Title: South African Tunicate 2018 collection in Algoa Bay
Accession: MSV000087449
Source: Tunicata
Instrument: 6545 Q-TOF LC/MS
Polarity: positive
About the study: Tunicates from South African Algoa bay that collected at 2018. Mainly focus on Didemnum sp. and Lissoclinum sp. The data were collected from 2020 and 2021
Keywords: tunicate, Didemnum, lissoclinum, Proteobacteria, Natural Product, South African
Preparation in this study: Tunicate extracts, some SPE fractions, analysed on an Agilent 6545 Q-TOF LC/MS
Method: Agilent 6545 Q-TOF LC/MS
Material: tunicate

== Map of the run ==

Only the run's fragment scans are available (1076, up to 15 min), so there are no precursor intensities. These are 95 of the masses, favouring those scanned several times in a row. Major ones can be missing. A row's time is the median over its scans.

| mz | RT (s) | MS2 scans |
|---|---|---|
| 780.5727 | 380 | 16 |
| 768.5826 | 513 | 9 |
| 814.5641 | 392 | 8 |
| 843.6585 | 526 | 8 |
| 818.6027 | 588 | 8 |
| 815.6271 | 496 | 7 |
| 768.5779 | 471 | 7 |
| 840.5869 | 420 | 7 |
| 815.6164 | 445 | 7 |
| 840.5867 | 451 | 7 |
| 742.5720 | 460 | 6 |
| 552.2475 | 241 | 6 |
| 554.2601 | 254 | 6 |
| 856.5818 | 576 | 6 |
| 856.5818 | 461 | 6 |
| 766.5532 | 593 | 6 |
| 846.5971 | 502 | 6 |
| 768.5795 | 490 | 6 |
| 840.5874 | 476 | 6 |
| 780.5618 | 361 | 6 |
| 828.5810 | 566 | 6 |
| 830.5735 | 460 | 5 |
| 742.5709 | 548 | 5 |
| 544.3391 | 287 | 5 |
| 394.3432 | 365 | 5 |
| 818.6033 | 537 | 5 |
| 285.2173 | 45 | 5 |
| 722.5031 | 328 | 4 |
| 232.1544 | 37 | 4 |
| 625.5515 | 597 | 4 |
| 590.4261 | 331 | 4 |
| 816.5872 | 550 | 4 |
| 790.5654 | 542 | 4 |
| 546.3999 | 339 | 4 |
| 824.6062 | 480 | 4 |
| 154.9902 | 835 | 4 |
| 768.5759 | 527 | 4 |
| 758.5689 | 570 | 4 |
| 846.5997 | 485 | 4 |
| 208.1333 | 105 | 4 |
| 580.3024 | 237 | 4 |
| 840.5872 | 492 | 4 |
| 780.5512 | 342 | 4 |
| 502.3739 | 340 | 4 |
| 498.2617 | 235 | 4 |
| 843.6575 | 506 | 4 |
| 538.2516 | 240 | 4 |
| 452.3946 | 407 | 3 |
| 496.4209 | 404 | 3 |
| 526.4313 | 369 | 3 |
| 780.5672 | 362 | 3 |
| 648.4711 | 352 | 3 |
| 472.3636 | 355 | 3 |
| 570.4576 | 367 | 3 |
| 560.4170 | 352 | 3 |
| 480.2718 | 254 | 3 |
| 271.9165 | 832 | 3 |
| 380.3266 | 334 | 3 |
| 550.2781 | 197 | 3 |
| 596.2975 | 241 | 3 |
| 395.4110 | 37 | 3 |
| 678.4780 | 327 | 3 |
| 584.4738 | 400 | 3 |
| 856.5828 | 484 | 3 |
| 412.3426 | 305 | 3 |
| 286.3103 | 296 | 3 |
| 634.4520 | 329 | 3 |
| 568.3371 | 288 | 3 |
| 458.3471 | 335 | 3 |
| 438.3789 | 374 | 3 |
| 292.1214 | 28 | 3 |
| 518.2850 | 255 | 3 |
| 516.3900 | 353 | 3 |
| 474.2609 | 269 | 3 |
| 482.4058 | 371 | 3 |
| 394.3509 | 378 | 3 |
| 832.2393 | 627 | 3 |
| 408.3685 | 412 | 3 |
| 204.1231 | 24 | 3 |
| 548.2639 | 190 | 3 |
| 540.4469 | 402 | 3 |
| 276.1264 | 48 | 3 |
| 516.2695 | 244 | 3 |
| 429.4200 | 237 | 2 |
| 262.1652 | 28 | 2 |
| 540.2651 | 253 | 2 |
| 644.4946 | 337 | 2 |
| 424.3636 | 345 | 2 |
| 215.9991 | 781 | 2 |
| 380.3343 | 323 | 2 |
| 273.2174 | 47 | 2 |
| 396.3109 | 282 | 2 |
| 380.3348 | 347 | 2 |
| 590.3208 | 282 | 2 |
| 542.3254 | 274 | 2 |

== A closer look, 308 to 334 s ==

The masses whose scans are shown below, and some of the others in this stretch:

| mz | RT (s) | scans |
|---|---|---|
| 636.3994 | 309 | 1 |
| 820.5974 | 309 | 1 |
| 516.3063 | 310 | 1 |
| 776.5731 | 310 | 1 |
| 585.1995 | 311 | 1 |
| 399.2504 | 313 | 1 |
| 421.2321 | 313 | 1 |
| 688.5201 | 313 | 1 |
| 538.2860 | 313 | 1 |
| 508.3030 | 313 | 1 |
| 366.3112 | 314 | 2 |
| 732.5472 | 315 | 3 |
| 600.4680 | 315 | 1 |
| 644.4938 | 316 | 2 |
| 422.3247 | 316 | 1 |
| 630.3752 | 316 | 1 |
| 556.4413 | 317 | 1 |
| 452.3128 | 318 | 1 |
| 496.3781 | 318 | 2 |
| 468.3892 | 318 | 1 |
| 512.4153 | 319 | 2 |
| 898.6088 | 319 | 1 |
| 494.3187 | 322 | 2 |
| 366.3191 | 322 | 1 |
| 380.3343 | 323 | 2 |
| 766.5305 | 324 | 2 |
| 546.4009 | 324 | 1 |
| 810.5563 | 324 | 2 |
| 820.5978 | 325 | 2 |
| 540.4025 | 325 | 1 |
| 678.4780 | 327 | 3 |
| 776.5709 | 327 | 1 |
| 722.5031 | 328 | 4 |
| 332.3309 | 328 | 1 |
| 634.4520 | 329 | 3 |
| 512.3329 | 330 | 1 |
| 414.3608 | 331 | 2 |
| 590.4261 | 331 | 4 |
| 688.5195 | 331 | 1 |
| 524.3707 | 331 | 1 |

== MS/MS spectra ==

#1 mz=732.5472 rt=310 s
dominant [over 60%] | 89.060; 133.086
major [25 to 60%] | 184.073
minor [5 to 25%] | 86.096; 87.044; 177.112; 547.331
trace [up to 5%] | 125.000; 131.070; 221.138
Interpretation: Small ions: 89.060 C4H9O2+, 87.044 C4H7O2+, 86.096 C5H12N+. Formula: undetermined. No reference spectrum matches.

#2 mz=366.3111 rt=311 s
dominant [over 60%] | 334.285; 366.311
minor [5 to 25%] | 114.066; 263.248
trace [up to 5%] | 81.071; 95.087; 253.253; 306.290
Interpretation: Ion formula probably C21H40N3O2+.
Fragment ions:
114.066 C4H8N3O+
263.248 C17H31N2+ (loss of C4H9NO2)
334.285 C20H36N3O+ (loss of CH4O)
366.311 C21H40N3O2+ precursor

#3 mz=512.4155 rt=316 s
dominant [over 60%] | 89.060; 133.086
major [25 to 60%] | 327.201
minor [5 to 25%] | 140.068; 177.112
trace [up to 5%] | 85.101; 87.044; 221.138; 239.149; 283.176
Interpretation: Likely formula C26H54O8 ([M+NH4]+, ion C26H58NO8+).
Fragment ions:
89.060 C4H9O2+
133.086 C6H13O3+
177.112 C8H17O4+
327.201 C14H31O8+ (loss of C12H27N)

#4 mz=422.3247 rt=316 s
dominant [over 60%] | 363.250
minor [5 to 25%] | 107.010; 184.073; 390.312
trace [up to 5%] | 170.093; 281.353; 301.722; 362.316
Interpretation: A weak lead: CAR 16:0, C23H45NO4, [M+Na]+.
Fragment ions:
107.010 C4H4NaO2+
363.250 C20H36NaO4+ (loss of C3H9N)

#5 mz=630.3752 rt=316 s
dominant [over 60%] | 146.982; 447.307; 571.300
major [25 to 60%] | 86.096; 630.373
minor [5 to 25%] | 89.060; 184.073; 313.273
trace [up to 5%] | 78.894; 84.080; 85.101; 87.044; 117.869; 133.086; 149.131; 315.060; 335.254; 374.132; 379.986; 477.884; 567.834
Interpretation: A weak lead: PC 22:1;O, C30H58NO9P, [M+Na]+.
Fragment ions:
86.096 C5H12N+
89.060 C4H9O2+
146.982 C2H5NaO4P+
313.273 C19H37O3+
315.060 C11H17NaO7P+
335.254 C19H36NaO3+
447.307 C25H44NaO5+ (loss of C5H14NO4P)
571.300 C27H49NaO9P+ (loss of C3H9N)
630.373 C30H58NNaO9P+ precursor

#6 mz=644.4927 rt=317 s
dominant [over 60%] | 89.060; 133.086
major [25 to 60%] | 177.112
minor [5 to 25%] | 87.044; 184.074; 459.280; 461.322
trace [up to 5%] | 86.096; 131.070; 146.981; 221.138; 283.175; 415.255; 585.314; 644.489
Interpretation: Likely formula C32H66O11 ([M+NH4]+, ion C32H70NO11+).
Possible structures for C32H66O11 [M+NH4]+ (probability):
0.37 CCCCCCCCCCCCOCCOCCOCCOCCOCCOCCOCCOCCOCCOCCO
0.06 CC(C)CC(C)CC(CC(C)C)OCCOCCOCCOCCOCCOCCOCCOCCOCCOCCO
0.04 CCCCCCCCCCC(C)OCCOCCOCCOCCOCCOCCOCCOCCOCCOCCO (in silico)
0.53 not listed
Fragment ions:
87.044 C4H7O2+
89.060 C4H9O2+
133.086 C6H13O3+
177.112 C8H17O4+
459.280 C20H43O11+ (loss of C12H27N)
644.489 C32H70NO11+ precursor

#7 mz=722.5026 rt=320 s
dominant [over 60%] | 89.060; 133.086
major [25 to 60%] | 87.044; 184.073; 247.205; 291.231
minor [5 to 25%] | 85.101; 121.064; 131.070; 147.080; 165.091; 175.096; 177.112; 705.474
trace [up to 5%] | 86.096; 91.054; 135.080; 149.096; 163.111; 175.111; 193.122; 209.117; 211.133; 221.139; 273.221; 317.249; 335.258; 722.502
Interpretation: Small ions: 89.060 C4H9O2+, 87.044 C4H7O2+, 85.101 C6H13+. Formula: undetermined. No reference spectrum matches.

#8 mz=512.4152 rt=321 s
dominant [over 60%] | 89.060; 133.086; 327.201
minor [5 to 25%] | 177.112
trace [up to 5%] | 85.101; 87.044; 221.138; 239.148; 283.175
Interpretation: Likely formula C26H54O8 ([M+NH4]+, ion C26H58NO8+). Likely class: Organooxygen compounds.
Fragment ions:
89.060 C4H9O2+
133.086 C6H13O3+
177.112 C8H17O4+
239.148 C10H23O6+
283.175 C12H27O7+
327.201 C14H31O8+ (loss of C12H27N)

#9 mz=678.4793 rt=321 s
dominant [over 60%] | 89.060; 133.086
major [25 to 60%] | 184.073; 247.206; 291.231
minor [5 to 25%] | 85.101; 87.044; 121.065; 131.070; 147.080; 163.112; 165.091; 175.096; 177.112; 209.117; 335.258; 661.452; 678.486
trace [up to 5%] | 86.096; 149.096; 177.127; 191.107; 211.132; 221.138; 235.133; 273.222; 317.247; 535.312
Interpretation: Precursor loses NH3 to 661.452. Small ions: 163.112 C11H15O+, 89.060 C4H9O2+, 87.044 C4H7O2+, 85.101 C6H13+. Formula: undetermined. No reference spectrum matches.

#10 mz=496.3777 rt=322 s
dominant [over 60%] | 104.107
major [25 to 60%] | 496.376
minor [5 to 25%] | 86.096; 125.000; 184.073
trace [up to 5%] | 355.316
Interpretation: Likely the lipid LPC O-17:0 (C25H54NO6P, [M+H]+).
Fragment ions:
86.096 C5H12N+
104.107 C5H14NO+
125.000 C2H6O4P+
496.376 C25H55NO6P+ precursor

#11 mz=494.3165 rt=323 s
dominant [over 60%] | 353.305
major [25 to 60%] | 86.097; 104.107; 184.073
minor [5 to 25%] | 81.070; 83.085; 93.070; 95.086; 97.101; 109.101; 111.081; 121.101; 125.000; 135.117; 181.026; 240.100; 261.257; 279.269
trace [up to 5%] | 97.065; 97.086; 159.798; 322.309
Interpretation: Small ions: 135.117 C10H15+, 121.101 C9H13+, 111.081 C7H11O+, 109.101 C8H13+, 104.107 C5H14NO+, 97.101 C7H13+, 95.086 C7H11+, 93.070 C7H9+, 86.097 C5H12N+, 83.085 C6H11+, 81.070 C6H9+. Formula: undetermined. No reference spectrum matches.

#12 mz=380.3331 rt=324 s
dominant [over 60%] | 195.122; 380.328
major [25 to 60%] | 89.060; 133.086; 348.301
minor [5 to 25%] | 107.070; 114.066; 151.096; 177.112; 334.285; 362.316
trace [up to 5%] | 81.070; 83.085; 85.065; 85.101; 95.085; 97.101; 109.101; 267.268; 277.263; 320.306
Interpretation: Small ions: 107.070 C4H11O3+, 95.085 C7H11+, 89.060 C4H9O2+. Formula: undetermined. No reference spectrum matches.

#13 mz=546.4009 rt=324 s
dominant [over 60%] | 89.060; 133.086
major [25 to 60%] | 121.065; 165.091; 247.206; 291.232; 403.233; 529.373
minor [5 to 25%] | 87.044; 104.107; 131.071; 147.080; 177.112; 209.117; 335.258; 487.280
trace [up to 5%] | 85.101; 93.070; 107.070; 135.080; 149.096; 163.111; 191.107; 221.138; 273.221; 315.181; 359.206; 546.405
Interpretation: Ion formula C29H56NO8+; adduct and structure open.
Fragment ions:
85.101 C6H13+
87.044 C4H7O2+
93.070 C7H9+
121.065 C8H9O+
131.071 C6H11O3+
147.080 C10H11O+
163.111 C11H15O+
165.091 C10H13O2+
209.117 C12H17O3+
247.206 C17H27O+
273.221 C19H29O+
291.232 C19H31O2+
315.181 C16H27O6+
403.233 C20H35O8+ (loss of C9H21N)
529.373 C29H53O8+ (loss of NH3)
546.405 C29H56NO8+ precursor

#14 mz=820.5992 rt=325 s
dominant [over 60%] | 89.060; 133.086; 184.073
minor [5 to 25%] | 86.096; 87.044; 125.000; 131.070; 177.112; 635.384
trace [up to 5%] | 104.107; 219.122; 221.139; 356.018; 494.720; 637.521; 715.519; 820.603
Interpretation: Small ions: 89.060 C4H9O2+, 87.044 C4H7O2+, 86.096 C5H12N+. Formula: undetermined. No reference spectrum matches.

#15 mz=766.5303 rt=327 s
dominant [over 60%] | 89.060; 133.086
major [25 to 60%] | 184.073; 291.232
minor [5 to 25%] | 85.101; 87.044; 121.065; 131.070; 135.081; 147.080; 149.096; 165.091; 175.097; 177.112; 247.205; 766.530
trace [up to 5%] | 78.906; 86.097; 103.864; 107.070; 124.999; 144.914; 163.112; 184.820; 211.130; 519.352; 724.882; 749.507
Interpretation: Small ions: 149.096 C10H13O+, 135.081 C9H11O+, 89.060 C4H9O2+, 87.044 C4H7O2+, 85.101 C6H13+. Formula: undetermined. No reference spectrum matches.

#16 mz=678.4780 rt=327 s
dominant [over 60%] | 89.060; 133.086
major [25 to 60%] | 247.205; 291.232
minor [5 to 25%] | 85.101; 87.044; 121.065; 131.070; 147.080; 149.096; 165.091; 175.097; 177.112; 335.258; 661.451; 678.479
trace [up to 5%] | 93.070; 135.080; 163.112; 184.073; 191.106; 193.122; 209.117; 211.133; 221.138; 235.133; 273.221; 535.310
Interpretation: [M+NH4]+ of C35H64O11; a weak lead is CCCCCCCCCc1ccc(OCCOCCOCCOCCOCCOCCOCCOCCOCCOCCO)cc1 or something close to it. Likely class: Phenol ethers.
Possible structures for C35H64O11 [M+NH4]+ (probability):
0.18 CCCCCCCCCc1ccc(OCCOCCOCCOCCOCCOCCOCCOCCOCCOCCO)cc1
0.14 CCCCCCC(C)(C)c1ccc(OCCOCCOCCOCCOCCOCCOCCOCCOCCOCCO)cc1
0.06 CC(C)CC(C)CC(C)c1ccc(OCCOCCOCCOCCOCCOCCOCCOCCOCCOCCO)cc1
0.62 not listed
Fragment ions:
85.101 C6H13+
87.044 C4H7O2+
89.060 C4H9O2+
121.065 C8H9O+
131.070 C6H11O3+
133.086 C6H13O3+
147.080 C10H11O+
149.096 C10H13O+
163.112 C11H15O+
165.091 C10H13O2+
175.097 C8H15O4+
177.112 C8H17O4+
247.205 C17H27O+
291.232 C19H31O2+
335.258 C21H35O3+
661.451 C35H65O11+ (loss of NH3)
678.479 C35H68NO11+ precursor

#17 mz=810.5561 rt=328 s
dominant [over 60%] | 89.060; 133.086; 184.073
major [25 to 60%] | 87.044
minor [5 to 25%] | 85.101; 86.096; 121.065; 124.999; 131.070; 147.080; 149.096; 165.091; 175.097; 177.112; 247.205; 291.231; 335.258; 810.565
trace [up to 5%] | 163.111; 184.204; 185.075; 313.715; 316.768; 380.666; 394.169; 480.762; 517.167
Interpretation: Small ions: 149.096 C10H13O+, 121.065 C8H9O+, 89.060 C4H9O2+, 87.044 C4H7O2+, 86.096 C5H12N+, 85.101 C6H13+. Formula: undetermined. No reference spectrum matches.

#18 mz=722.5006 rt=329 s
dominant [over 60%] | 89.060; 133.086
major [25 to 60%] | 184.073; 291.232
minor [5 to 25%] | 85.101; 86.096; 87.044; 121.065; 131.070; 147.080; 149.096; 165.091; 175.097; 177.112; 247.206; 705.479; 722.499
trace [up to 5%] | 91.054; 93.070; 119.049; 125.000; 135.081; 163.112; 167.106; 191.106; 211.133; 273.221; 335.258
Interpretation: Small ions: 89.060 C4H9O2+, 87.044 C4H7O2+, 86.096 C5H12N+, 85.101 C6H13+. Formula: undetermined. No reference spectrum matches.

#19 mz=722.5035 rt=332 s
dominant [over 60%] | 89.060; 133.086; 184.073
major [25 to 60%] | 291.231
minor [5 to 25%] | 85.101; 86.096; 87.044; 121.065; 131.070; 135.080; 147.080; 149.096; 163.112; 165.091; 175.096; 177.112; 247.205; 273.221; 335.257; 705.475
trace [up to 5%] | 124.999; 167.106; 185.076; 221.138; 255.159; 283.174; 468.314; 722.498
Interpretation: Small ions: 89.060 C4H9O2+, 87.044 C4H7O2+, 86.096 C5H12N+, 85.101 C6H13+. Formula: undetermined. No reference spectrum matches.

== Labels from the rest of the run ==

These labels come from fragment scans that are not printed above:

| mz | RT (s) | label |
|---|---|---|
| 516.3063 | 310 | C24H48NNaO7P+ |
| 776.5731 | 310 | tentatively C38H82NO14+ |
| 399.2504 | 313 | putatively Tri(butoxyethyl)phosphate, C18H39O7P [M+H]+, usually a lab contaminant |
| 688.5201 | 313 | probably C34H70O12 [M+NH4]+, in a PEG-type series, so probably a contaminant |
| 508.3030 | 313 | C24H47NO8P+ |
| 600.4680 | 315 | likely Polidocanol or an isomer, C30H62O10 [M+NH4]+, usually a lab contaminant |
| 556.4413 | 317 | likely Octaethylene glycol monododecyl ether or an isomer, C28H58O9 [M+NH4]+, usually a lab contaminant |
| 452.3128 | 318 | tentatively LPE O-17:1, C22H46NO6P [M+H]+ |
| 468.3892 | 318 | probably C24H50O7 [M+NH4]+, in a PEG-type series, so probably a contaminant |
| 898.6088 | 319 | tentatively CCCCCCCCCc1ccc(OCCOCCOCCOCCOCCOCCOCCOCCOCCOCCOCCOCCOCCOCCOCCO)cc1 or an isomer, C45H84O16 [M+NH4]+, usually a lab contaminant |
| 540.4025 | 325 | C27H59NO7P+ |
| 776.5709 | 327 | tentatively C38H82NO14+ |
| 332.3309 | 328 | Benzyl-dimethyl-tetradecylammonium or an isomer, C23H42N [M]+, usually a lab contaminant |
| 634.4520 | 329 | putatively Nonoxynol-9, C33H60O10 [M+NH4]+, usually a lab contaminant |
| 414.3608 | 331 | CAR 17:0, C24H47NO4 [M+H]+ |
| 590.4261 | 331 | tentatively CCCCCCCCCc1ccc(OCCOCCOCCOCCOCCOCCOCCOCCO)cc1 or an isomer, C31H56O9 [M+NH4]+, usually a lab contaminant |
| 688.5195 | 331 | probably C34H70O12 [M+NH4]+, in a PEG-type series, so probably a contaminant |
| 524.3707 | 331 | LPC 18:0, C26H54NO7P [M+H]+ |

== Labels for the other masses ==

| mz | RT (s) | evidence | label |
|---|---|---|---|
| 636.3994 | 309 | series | likely an ethoxylated polymer, in a series with steps of C2H4O |
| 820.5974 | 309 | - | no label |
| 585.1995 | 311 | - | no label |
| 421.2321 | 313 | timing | probably [M+Na]+ of the molecule that gives 399.2504 (putatively Tri(butoxyethyl)phosphate), usually a lab contaminant |
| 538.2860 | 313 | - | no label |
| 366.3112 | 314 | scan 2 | tentatively C21H40N3O2+ |
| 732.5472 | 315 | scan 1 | no label |
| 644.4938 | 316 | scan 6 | probably C32H66O11 [M+NH4]+, in a PEG-type series, so probably a contaminant |
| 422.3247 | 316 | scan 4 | tentatively CAR 16:0, C23H45NO4 [M+Na]+ |
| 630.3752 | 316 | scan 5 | tentatively PC 22:1;O, C30H58NO9P [M+Na]+ |
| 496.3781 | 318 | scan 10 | likely LPC O-17:0, C25H54NO6P [M+H]+ |
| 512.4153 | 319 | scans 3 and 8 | probably C26H54O8 [M+NH4]+, in a PEG-type series, so probably a contaminant |
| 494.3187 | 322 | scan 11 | no label |
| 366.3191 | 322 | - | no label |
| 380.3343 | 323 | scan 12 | no label |
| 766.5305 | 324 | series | likely an ethoxylated polymer, in a series with steps of C2H4O |
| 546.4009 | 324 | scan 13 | C29H56NO8+, in a PEG-type series, so probably a contaminant |
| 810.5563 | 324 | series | likely an ethoxylated polymer, in a series with steps of C2H4O |
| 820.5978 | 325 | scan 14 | no label |
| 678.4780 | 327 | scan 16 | tentatively CCCCCCCCCc1ccc(OCCOCCOCCOCCOCCOCCOCCOCCOCCOCCO)cc1 or an isomer, C35H64O11 [M+NH4]+, usually a lab contaminant |
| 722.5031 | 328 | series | likely an ethoxylated polymer, in a series with steps of C2H4O |
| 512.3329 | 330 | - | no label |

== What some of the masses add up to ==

- At 313 s, 2 masses probably come from one molecule, putatively Tri(butoxyethyl)phosphate (C18H39O7P), usually a lab contaminant: 399.2504 [M+H]+ and 421.2321 [M+Na]+.